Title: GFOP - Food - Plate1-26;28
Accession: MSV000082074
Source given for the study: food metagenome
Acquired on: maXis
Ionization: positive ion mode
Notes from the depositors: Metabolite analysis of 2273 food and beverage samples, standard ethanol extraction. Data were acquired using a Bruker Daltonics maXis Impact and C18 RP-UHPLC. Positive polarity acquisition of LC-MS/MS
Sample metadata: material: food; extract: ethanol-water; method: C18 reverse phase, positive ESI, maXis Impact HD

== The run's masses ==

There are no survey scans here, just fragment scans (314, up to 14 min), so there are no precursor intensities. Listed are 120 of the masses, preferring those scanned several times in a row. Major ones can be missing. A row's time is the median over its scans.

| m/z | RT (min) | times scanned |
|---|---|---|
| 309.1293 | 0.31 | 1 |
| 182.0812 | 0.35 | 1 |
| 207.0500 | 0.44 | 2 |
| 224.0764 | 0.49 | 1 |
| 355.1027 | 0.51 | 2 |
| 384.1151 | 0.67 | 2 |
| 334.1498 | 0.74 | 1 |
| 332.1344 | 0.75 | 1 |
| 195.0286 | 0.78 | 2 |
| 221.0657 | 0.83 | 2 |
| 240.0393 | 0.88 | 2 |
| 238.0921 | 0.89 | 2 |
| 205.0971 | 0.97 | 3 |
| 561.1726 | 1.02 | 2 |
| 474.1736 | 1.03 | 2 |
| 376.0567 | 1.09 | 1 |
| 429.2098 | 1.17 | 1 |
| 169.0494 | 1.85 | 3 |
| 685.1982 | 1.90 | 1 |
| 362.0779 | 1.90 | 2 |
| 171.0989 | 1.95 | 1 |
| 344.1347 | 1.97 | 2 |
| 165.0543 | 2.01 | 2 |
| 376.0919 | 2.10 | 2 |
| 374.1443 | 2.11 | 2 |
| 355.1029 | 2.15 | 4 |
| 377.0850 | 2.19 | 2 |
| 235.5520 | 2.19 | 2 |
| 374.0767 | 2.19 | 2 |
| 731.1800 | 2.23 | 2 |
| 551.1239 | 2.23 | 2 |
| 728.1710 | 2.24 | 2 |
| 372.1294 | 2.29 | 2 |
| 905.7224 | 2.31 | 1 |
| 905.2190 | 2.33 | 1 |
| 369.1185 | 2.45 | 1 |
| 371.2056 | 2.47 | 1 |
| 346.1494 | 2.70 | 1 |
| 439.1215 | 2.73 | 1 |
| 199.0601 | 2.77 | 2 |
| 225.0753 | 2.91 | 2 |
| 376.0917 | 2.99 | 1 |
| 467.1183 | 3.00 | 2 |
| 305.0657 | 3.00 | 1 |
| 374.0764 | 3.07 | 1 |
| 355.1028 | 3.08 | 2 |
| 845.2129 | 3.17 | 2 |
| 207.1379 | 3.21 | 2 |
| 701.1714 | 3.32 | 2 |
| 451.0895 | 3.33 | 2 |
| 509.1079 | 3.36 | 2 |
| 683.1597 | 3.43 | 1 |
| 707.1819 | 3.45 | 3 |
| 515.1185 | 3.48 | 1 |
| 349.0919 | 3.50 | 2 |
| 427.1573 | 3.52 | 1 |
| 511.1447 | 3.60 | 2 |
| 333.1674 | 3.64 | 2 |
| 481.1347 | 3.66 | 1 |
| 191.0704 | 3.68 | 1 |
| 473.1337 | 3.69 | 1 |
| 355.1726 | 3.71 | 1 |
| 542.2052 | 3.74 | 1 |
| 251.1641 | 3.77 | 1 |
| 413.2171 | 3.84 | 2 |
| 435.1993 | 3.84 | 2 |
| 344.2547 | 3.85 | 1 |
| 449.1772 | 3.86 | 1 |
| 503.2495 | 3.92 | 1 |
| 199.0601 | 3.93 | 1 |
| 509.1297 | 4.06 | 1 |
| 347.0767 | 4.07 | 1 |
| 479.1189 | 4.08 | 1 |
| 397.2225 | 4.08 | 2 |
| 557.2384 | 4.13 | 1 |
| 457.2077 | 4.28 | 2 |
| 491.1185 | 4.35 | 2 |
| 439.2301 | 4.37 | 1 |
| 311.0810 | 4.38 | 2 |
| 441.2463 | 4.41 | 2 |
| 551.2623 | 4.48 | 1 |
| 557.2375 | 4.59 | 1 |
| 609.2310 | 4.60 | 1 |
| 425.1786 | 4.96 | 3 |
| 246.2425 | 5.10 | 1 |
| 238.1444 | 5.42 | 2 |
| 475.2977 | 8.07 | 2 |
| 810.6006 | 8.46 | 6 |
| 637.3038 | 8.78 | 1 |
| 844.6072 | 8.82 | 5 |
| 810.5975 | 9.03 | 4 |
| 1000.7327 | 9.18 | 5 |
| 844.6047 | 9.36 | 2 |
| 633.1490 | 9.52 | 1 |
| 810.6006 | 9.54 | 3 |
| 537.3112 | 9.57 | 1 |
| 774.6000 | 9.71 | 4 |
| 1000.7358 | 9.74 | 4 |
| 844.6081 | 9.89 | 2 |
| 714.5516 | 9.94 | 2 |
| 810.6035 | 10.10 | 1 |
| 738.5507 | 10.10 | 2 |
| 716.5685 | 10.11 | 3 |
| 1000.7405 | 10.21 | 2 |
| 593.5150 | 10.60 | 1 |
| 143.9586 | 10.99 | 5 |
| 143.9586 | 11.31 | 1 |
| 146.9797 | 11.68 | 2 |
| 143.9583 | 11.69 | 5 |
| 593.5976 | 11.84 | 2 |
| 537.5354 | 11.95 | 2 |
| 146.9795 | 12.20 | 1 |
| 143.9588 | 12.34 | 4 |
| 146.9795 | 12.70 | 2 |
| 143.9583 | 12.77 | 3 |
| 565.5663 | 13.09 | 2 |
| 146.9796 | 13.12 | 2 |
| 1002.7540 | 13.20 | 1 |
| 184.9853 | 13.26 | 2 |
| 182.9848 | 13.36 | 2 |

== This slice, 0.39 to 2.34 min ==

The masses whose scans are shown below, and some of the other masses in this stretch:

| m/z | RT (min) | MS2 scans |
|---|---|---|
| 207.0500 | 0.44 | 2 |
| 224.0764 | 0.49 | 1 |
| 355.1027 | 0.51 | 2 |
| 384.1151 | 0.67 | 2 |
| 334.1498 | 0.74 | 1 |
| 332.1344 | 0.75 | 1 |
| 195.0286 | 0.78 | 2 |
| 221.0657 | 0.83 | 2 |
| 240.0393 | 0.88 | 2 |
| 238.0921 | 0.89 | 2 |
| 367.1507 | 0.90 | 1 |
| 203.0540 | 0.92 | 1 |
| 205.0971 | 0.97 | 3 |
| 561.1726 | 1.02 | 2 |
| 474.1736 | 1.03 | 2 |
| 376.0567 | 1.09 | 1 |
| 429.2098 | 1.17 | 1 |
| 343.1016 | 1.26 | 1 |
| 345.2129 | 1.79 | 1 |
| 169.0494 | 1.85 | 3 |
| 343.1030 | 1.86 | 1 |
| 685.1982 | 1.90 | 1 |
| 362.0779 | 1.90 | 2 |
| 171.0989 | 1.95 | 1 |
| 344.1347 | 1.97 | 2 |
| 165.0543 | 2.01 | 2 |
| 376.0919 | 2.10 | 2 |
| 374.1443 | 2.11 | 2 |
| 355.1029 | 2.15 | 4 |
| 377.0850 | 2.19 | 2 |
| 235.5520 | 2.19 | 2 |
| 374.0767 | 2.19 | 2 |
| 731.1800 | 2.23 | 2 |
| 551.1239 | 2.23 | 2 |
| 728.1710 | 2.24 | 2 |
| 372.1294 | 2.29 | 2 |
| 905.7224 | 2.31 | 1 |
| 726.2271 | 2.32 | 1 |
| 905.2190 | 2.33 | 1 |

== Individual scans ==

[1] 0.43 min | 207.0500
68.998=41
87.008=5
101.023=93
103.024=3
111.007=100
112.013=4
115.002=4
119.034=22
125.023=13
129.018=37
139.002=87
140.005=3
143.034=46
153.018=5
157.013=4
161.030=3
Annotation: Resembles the [M+H]+ spectrum of Citric acid (O=C(O)CC(O)(CC(=O)O)C(=O)O, m/z 193.0343); the precursor differs by +CH2. So [M+H]+ of C7H10O7. The scaffold is a hypothesis.
Annotated peaks: 68.998: C3HO2+ (loss of C4H10O5); 87.008: C3H3O3+ (loss of C4H8O4); 101.023: C4H5O3+ (loss of C3H6O4); 111.007: C5H3O3+; 115.002: C4H3O4+ (loss of C3H8O3); 125.023: C6H5O3+; 129.018: C5H5O4+ (loss of C2H6O3); 143.034: C6H7O4+ (loss of CH2O2 + H2O); 153.018: C7H5O4+ (loss of 3 H2O); 157.013: C6H5O5+

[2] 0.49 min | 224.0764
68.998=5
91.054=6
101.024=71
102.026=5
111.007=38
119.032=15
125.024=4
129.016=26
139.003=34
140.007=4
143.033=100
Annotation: Appears at about the same time as scan 1, and together they fit one molecule, C7H10O7, as [M+H]+ there and [M+NH4]+ here. That would make the ion C7H14NO7+.
Annotated peaks: 68.998: C3HO2+; 101.024: C4H5O3+ (loss of C3H9NO4); 111.007: C5H3O3+; 125.024: C6H5O3+; 143.033: C6H7O4+
Chance of each structure for C7H10O7 [M+NH4]+: 27% 3-Hydroxy-3-(methoxycarbonyl)pentanedioic acid, COC(=O)C(O)(CC(=O)O)CC(=O)O; 7% 2-hydroxy-2-(2-methoxy-2-oxoethyl)butanedioic acid, COC(=O)CC(O)(CC(=O)O)C(=O)O; 66% other

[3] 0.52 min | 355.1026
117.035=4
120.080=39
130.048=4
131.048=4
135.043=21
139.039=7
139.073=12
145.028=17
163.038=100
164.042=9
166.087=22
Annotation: By mass alone: 166.087 C9H12NO2+, 120.080 C8H10N+. No formula scored well. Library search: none.

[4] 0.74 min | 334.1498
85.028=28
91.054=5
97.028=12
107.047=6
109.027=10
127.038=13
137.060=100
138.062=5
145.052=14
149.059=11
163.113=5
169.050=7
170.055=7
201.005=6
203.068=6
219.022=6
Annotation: [M+NH4]+ of C14H20O8; probably 2-Hydroxy-4-(2-hydroxyethyl)phenyl-beta-D-glucopyranoside, OCCc1ccc(OC2OC(CO)C(O)C(O)C2O)c(O)c1 or a near isomer. (p = 0.72). Likely class: Organooxygen compounds.
Annotated peaks: 85.028: C4H5O2+; 91.054: C7H7+; 97.028: C5H5O2+; 109.027: C6H5O2+; 127.038: C6H7O3+; 137.060: C8H9O2+ (loss of C6H15NO6); 149.059: C9H9O2+; 169.050: C8H9O4+ (loss of C6H15NO4)
Chance of each structure for C14H20O8 [M+NH4]+: 10% 2-Hydroxy-4-(2-hydroxyethyl)phenyl-beta-D-glucopyranoside, OCCc1ccc(OC2OC(CO)C(O)C(O)C2O)c(O)c1; 8% Hydroxytyrosol 1-O-glucoside, OCC1OC(OCCc2ccc(O)c(O)c2)C(O)C(O)C1O; 5% Cimidahurinine, OCCc1ccc(O)c(OC2OC(CO)C(O)C(O)C2O)c1; 77% other

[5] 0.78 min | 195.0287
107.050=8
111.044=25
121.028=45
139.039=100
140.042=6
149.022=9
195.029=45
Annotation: Likely formula C9H6O5 ([M+H]+, ion C9H7O5+). (p = 0.96).
Annotated peaks: 111.044: C6H7O2+ (loss of C3O3); 121.028: C7H5O2+ (loss of C2H2O3); 139.039: C7H7O3+ (loss of C2O2); 195.029: C9H7O5+ (precursor)
Chance of each structure for C9H6O5 [M+H]+: 7% 3,6,7-Trihydroxycoumarin, O=c1oc2cc(O)c(O)cc2cc1O; 5% 3,7,8-trihydroxychromen-2-one, O=c1oc2c(O)c(O)ccc2cc1O; 88% other

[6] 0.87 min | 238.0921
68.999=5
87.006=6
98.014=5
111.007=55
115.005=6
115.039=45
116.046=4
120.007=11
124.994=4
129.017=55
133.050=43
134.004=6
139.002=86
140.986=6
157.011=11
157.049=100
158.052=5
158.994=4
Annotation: Likely formula C8H12O7 ([M+NH4]+, ion C8H16NO7+). (p = 0.98). Likely class: Carboxylic acids and derivatives.
Annotated peaks: 111.007: C5H3O3+; 115.039: C5H7O3+ (loss of C3H9NO4); 129.017: C5H5O4+; 133.050: C5H9O4+ (loss of C3H7NO3); 157.049: C7H9O4+
Chance of each structure for C8H12O7 [M+NH4]+: 24% 2-(2-ethoxy-2-oxoethyl)-2-hydroxybutanedioic acid, CCOC(=O)CC(O)(CC(=O)O)C(=O)O; 6% 3-ethoxycarbonyl-3-hydroxypentanedioic acid, CCOC(=O)C(O)(CC(=O)O)CC(=O)O; 70% other

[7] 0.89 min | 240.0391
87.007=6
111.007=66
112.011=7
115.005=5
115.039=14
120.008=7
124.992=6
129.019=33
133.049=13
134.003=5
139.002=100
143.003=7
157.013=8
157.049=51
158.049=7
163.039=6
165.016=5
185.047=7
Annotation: By mass alone: 129.019 C5H5O4+, 111.007 C5H3O3+, 87.007 C3H3O3+. No formula scored well. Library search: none.

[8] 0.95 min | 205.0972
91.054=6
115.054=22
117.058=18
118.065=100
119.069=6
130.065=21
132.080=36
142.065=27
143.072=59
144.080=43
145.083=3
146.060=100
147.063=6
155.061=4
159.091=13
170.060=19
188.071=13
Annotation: Tryptophan, C11H12N2O2, [M+H]+, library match (level 2). SMILES NC(Cc1c[nH]c2ccccc12)C(=O)O. Compound class: Indoles and derivatives.
Annotated peaks: 91.054: C7H7+ (loss of C4H6N2O2); 115.054: C9H7+ (loss of C2H6N2O2); 118.065: C8H8N+ (loss of C3H5NO2); 130.065: C9H8N+ indolylmethyl (quinolinium); 132.080: C9H10N+ (loss of C2H3NO2); 142.065: C10H8N+ (loss of CH5NO2); 143.072: C10H9N+•; 144.080: C10H10N+ (loss of CH3NO2); 146.060: C9H8NO+ (loss of C2H5NO); 159.091: C10H11N2+ tryptophan immonium; 170.060: C11H8NO+ (loss of H2O + NH3); 188.071: C11H10NO2+ (loss of NH3)

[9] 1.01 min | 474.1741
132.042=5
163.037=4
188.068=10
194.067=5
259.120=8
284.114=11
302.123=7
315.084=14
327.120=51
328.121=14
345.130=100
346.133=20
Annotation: [M+H]+ of C20H23N7O7, probably Folinic acid, Nc1nc(=O)c2c([nH]1)NCC(CNc1ccc(C(=O)NC(CCC(=O)O)C(=O)O)cc1)N2C=O. (p = 0.74). Likely class: Carboxylic acids and derivatives.
Annotated peaks: 188.068: C7H6N7+; 194.067: C7H8N5O2+; 284.114: C14H14N5O2+ (loss of C6H10N2O5); 345.130: C15H17N6O4+ (loss of C5H7NO3)
Chance of each structure for C20H23N7O7 [M+H]+: 74% Folinic acid, Nc1nc(=O)c2c([nH]1)NCC(CNc1ccc(C(=O)NC(CCC(=O)O)C(=O)O)cc1)N2C=O; 5% CN1C(=O)c2nc(N)nc(=O)n2CC1CNc1ccc(C(=O)NC(CCC(=O)O)C(=O)O)cc1; 3% 10-Formyltetrahydrofolate, Nc1nc2c(c(=O)[nH]1)NC(CN(C=O)c1ccc(C(=O)NC(CCC(=O)O)C(=O)O)cc1)CN2; 18% other

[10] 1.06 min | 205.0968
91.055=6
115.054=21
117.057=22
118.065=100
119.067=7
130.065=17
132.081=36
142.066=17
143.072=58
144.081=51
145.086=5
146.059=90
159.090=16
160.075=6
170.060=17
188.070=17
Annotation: [M+H]+ of Tryptophan (C11H12N2O2); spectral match. NC(Cc1c[nH]c2ccccc12)C(=O)O. Class: Organoheterocyclic compounds > Indoles and derivatives.
Annotated peaks: 115.054: C9H7+ (loss of C2H6N2O2); 117.057: C8H7N+•; 118.065: C8H8N+ (loss of C3H5NO2); 130.065: C9H8N+ indolylmethyl (quinolinium); 143.072: C10H9N+•; 144.081: C10H10N+ (loss of CH3NO2); 146.059: C9H8NO+ (loss of C2H5NO); 159.090: C10H11N2+ tryptophan immonium; 170.060: C11H8NO+ (loss of H2O + NH3); 188.070: C11H10NO2+ (loss of NH3)

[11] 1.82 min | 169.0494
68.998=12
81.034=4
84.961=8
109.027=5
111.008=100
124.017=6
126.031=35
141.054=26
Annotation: Tentatively 2,6-Dimethoxyquinone, COC1=CC(=O)C=C(OC)C1=O (C8H8O4, [M+H]+). (p = 0.60). Likely class: Organooxygen compounds.
Annotated peaks: 68.998: C3HO2+ (loss of C5H8O2); 111.008: C5H3O3+ (loss of C3H6O); 126.031: C6H6O3+•; 141.054: C7H9O3+ (loss of CO)
Chance of each structure for C8H8O4 [M+H]+: 60% 2,6-Dimethoxyquinone, COC1=CC(=O)C=C(OC)C1=O; 14% 2,5-Dimethoxy-1,4-benzoquinone, COC1=CC(=O)C(OC)=CC1=O; 5% 4,5-dimethoxycyclohexa-3,5-diene-1,2-dione, COC1=CC(=O)C(=O)C=C1OC; 4% 3,5-dimethoxycyclohexa-3,5-diene-1,2-dione, COC1=CC(=O)C(=O)C(OC)=C1; 17% other

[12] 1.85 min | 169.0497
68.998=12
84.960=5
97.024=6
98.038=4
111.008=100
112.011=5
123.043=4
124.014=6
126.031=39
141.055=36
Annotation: Tentatively 2,6-Dimethoxyquinone, COC1=CC(=O)C=C(OC)C1=O (C8H8O4, [M+H]+). (p = 0.60). Likely class: Organooxygen compounds.
Annotated peaks: 68.998: C3HO2+ (loss of C5H8O2); 111.008: C5H3O3+ (loss of C3H6O); 126.031: C6H6O3+•; 141.055: C7H9O3+ (loss of CO)
Chance of each structure for C8H8O4 [M+H]+: 60% 2,6-Dimethoxyquinone, COC1=CC(=O)C=C(OC)C1=O; 14% 2,5-Dimethoxy-1,4-benzoquinone, COC1=CC(=O)C(OC)=CC1=O; 5% 4,5-dimethoxycyclohexa-3,5-diene-1,2-dione, COC1=CC(=O)C(=O)C=C1OC; 4% 3,5-dimethoxycyclohexa-3,5-diene-1,2-dione, COC1=CC(=O)C(=O)C(OC)=C1; 17% other

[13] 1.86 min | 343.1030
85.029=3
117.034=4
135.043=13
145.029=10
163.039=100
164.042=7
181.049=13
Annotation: [M+H]+ of C15H18O9; a weak lead is Caffeic acid hexoside, O=C(C=Cc1ccc(O)c(O)c1)OC1OC(CO)C(O)C(O)C1O or something close to it. (p = 0.51). Likely class: Cinnamic acids and derivatives.
Annotated peaks: 135.043: C8H7O2+; 145.029: C9H5O2+ (loss of C6H14O7); 163.039: C9H7O3+ (loss of C6H12O6); 181.049: C9H9O4+ (loss of C6H10O5)

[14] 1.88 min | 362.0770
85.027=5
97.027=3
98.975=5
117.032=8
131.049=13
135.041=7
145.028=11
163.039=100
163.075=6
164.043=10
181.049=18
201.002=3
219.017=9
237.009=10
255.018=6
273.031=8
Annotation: By mass alone: 85.027 C4H5O2+. No formula scored well. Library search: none.

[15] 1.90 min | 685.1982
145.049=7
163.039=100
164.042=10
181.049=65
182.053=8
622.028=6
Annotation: Elutes with scan 13, and the two masses fit one molecule, C15H18O9, as [M+H]+ there and [2M+H]+ here. So this ion is probably C30H37O18+.
Annotated peaks: 145.049: C6H9O4+; 163.039: C9H7O3+; 181.049: C9H9O4+

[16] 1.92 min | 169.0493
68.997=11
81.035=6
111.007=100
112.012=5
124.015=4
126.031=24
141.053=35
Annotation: Tentatively 2,6-Dimethoxyquinone, COC1=CC(=O)C=C(OC)C1=O (C8H8O4, [M+H]+). (p = 0.60). Likely class: Organooxygen compounds.
Annotated peaks: 68.997: C3HO2+ (loss of C5H8O2); 111.007: C5H3O3+ (loss of C3H6O); 126.031: C6H6O3+•; 141.053: C7H9O3+ (loss of CO)
Chance of each structure for C8H8O4 [M+H]+: 60% 2,6-Dimethoxyquinone, COC1=CC(=O)C=C(OC)C1=O; 14% 2,5-Dimethoxy-1,4-benzoquinone, COC1=CC(=O)C(OC)=CC1=O; 5% 4,5-dimethoxycyclohexa-3,5-diene-1,2-dione, COC1=CC(=O)C(=O)C=C1OC; 4% 3,5-dimethoxycyclohexa-3,5-diene-1,2-dione, COC1=CC(=O)C(=O)C(OC)=C1; 17% other

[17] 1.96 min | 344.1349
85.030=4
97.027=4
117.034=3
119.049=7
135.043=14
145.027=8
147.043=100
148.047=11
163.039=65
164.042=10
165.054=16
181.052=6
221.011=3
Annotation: Likely formula C15H18O8 ([M+NH4]+, ion C15H22NO8+). (p = 0.90).
Annotated peaks: 119.049: C8H7O+; 135.043: C8H7O2+; 145.027: C9H5O2+; 147.043: C9H7O2+ (loss of C6H15NO6); 163.039: C9H7O3+ (loss of C6H15NO5); 165.054: C9H9O3+ (loss of C6H13NO5)

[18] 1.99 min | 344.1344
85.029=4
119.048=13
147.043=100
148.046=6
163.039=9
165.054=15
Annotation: [M+NH4]+ of C15H18O8; a weak lead is Coumaroyl Hexoside, O=C(C=Cc1ccc(O)cc1)OC1OC(CO)C(O)C(O)C1O or something close to it. (p = 0.57). Likely class: Cinnamic acids and derivatives.
Annotated peaks: 119.048: C8H7O+; 147.043: C9H7O2+ (loss of C6H15NO6); 163.039: C9H7O3+ (loss of C6H15NO5); 165.054: C9H9O3+ (loss of C6H13NO5)

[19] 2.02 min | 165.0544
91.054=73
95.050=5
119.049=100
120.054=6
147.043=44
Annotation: Ion formula C9H9O3+; adduct and structure open. (p = 1.00). Likely class: Cinnamic acids and derivatives.
Annotated peaks: 91.054: C7H7+ (loss of C2H2O3); 119.049: C8H7O+ (loss of CH2O2); 147.043: C9H7O2+ (loss of H2O)

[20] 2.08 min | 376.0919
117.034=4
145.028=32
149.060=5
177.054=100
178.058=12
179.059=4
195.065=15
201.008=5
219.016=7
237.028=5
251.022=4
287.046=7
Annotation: No formula scored well. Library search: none.

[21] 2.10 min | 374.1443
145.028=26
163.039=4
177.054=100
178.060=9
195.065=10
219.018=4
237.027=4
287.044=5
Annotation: [M+NH4]+ of C16H20O9; a weak lead is COc1cc(C=CC(=O)O)ccc1OC1OC(CO)C(O)C(O)C1O or something close to it. (p = 0.52). Likely class: Organooxygen compounds.
Annotated peaks: 145.028: C9H5O2+; 163.039: C9H7O3+; 177.054: C10H9O3+ (loss of C6H15NO6); 195.065: C10H11O4+ (loss of C6H13NO5)
Chance of each structure for C16H20O9 [M+NH4]+: 35% COc1cc(C=CC(=O)O)ccc1OC1OC(CO)C(O)C(O)C1O; 12% Feruloyl Hexoside, COc1cc(C=CC(=O)OC2OC(CO)C(O)C(O)C2O)ccc1O; 53% other

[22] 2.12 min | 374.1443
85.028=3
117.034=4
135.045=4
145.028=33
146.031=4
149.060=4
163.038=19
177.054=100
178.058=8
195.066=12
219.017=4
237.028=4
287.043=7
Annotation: No formula scored well. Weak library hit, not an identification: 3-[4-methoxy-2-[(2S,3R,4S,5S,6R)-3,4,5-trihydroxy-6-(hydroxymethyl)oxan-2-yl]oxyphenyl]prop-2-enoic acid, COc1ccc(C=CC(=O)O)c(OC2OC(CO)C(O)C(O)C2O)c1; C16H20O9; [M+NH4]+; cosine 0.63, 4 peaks.

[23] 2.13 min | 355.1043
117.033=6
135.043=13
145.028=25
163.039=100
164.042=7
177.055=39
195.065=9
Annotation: C16H18O9, [M+H]+: Chlorogenic Acid or an isomer (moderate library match). c1c(C=CC(=O)OC2CC(O)(C(=O)O)CC(O)C2O)ccc(O)c1O Ambiguous: Cryptochlorogenic acid (O=C(C=Cc1ccc(O)c(O)c1)OC1C(O)CC(O)(C(=O)O)CC1O) fits too. Compound class: Organic oxygen compounds > Organooxygen compounds.
Annotated peaks: 117.033: C8H5O+; 135.043: C8H7O2+; 145.028: C9H5O2+; 163.039: C9H7O3+ (loss of C7H12O6)

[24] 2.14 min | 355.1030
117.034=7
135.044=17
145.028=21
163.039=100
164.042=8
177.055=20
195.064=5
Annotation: Neutral formula C16H18O9 ([M+H]+); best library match Chlorogenic Acid, SMILES O=C(C=Cc1ccc(O)c(O)c1)OC1CC(O)(C(=O)O)CC(O)C1O. Could also be Cryptochlorogenic acid (O=C(C=Cc1ccc(O)c(O)c1)OC1C(O)CC(O)(C(=O)O)CC1O). Compound class: Organic oxygen compounds > Organooxygen compounds.
Annotated peaks: 117.034: C8H5O+; 135.044: C8H7O2+; 145.028: C9H5O2+; 163.039: C9H7O3+ (loss of C7H12O6)

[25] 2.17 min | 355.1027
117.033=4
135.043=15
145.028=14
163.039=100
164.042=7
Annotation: Neutral formula C16H18O9 ([M+H]+); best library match Chlorogenic Acid, SMILES c1cc(C=CC(=O)OC2CC(O)(C(=O)O)CC(O)C2O)cc(O)c1O. Ambiguous: Cryptochlorogenic acid (O=C(C=Cc1ccc(O)c(O)c1)OC1C(O)CC(O)(C(=O)O)CC1O) fits too. (Organooxygen compounds).
Annotated peaks: 117.033: C8H5O+; 135.043: C8H7O2+; 145.028: C9H5O2+; 163.039: C9H7O3+ (loss of C7H12O6)

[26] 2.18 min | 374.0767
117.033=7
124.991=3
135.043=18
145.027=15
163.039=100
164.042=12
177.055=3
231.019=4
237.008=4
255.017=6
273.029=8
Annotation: No formula scored well. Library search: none.

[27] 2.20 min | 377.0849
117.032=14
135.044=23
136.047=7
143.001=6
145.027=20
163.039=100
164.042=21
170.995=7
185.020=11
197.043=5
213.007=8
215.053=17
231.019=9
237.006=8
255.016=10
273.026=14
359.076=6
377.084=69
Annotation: Comes out with scan 24, and the two masses fit one molecule, C16H18O9, as [M+H]+ there and [M+Na]+ here. [M+Na]+ of C16H18O9: Chlorogenic Acid, O=C(C=Cc1ccc(O)c(O)c1)OC1CC(O)(C(=O)O)CC(O)C1O, or an isomer much like it. (p = 0.97).
Annotated peaks: 117.032: C8H5O+; 135.044: C8H7O2+; 145.027: C9H5O2+; 163.039: C9H7O3+; 185.020: C9H6NaO3+ (loss of C7H12O6); 197.043: C7H10NaO5+ (loss of C9H8O4); 215.053: C7H12NaO6+ (loss of C9H6O3); 377.084: C16H18NaO9+ (precursor)
Chance of each structure for C16H18O9 [M+Na]+: 48% Chlorogenic Acid, O=C(C=Cc1ccc(O)c(O)c1)OC1CC(O)(C(=O)O)CC(O)C1O; 13% Cryptochlorogenic acid, O=C(C=Cc1ccc(O)c(O)c1)OC1C(O)CC(O)(C(=O)O)CC1O; 5% 1-Caffeoylquinic acid, O=C(C=Cc1ccc(O)c(O)c1)OC1(C(=O)O)CC(O)C(O)C(O)C1; 34% other

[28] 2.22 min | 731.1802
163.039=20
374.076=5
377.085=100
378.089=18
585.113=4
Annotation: Elutes with scan 24, and the two masses fit one molecule, C16H18O9, as [M+H]+ there and [2M+Na]+ here. The ion is then C32H36NaO18+.
Annotated peaks: 163.039: C9H7O3+

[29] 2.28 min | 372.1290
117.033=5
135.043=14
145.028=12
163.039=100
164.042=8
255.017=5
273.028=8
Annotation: Likely formula C16H18O9 ([M+NH4]+, ion C16H22NO9+). (p = 0.98). Likely class: Cinnamic acids and derivatives.
Annotated peaks: 117.033: C8H5O+; 135.043: C8H7O2+; 145.028: C9H5O2+; 163.039: C9H7O3+
Chance of each structure for C16H18O9 [M+NH4]+: 10% Chlorogenic Acid, O=C(C=Cc1ccc(O)c(O)c1)OC1CC(O)(C(=O)O)CC(O)C1O; 90% other

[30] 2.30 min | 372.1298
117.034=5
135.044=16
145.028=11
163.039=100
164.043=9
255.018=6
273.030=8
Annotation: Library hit: Chlorogenic Acid; C16H18O9; [M+NH4]+; O=C(C=Cc1ccc(O)c(O)c1)OC1CC(O)(C(=O)O)CC(O)C1O. Compound class: Organooxygen compounds.
Annotated peaks: 117.034: C8H5O+; 135.044: C8H7O2+; 145.028: C9H5O2+; 163.039: C9H7O3+ caffeoyl acylium

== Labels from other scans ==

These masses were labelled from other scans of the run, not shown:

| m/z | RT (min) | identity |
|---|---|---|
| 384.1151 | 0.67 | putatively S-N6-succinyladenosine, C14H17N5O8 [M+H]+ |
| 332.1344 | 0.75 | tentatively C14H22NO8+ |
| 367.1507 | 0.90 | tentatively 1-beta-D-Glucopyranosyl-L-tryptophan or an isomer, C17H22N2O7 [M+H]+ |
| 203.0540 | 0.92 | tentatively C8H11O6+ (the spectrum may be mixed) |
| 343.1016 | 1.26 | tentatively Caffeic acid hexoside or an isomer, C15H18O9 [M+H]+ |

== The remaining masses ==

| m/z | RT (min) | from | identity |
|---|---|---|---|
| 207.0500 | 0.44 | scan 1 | probably C7H10O7 [M+H]+ |
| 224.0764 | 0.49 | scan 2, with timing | probably [M+NH4]+ of the molecule that gives 207.0500 (C7H10O7) |
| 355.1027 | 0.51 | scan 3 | unknown |
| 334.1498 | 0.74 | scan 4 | likely 2-Hydroxy-4-(2-hydroxyethyl)phenyl-beta-D-glucopyranoside or an isomer, C14H20O8 [M+NH4]+ |
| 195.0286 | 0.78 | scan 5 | probably C9H6O5 [M+H]+ |
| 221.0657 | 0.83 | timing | probably [M+H]+ of the molecule that gives 238.0921 (C8H12O7) |
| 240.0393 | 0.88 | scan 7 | unknown |
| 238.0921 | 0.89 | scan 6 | probably C8H12O7 [M+NH4]+ |
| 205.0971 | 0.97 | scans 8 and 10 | putatively Tryptophan, C11H12N2O2 [M+H]+ |
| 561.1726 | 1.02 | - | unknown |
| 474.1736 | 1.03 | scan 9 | likely Folinic acid, C20H23N7O7 [M+H]+ |
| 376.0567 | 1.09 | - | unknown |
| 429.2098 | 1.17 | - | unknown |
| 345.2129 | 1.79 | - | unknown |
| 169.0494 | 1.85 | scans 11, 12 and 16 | tentatively 2,6-Dimethoxyquinone, C8H8O4 [M+H]+ |
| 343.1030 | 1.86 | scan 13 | tentatively Caffeic acid hexoside or an isomer, C15H18O9 [M+H]+ |
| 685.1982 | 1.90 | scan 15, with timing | probably [2M+H]+ of the molecule that gives 343.1030 (tentatively Caffeic acid hexoside or an isomer) |
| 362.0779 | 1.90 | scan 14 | unknown |
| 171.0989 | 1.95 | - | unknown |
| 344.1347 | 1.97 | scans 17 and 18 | tentatively Coumaroyl Hexoside or an isomer, C15H18O8 [M+NH4]+ |
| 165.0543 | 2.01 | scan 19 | C9H9O3+ |
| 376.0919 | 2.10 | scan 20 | unknown |
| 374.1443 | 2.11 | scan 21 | tentatively COc1cc(C=CC(=O)O)ccc1OC1OC(CO)C(O)C(O)C1O or an isomer, C16H20O9 [M+NH4]+ |
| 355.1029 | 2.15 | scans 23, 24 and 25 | putatively Chlorogenic Acid or an isomer, C16H18O9 [M+H]+ |
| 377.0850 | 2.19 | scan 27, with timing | probably [M+Na]+ of the molecule that gives 355.1029 (putatively Chlorogenic Acid or an isomer) |
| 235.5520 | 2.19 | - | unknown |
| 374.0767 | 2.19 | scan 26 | unknown |
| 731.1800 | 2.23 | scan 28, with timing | probably [2M+Na]+ of the molecule that gives 355.1029 (putatively Chlorogenic Acid or an isomer) |
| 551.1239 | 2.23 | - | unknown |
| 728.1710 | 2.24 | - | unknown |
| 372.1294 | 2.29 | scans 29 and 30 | putatively Chlorogenic Acid, C16H18O9 [M+NH4]+ |
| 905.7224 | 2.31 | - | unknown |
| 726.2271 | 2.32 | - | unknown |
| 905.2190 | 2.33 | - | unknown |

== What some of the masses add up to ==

- At 0.44 min, 2 masses probably come from one molecule, C7H10O7: 207.0500 [M+H]+ and 224.0764 [M+NH4]+.
- At 0.89 min, 2 masses probably come from one molecule, C8H12O7: 238.0921 [M+NH4]+ and 221.0657 [M+H]+.
- At 1.86 min, 2 masses probably come from one molecule, tentatively Caffeic acid hexoside or an isomer (C15H18O9): 343.1030 [M+H]+ and 685.1982 [2M+H]+.
- At 2.15 min, 3 masses probably come from one molecule, putatively Chlorogenic Acid or an isomer (C16H18O9): 355.1029 [M+H]+, 377.0850 [M+Na]+ and 731.1800 [2M+Na]+.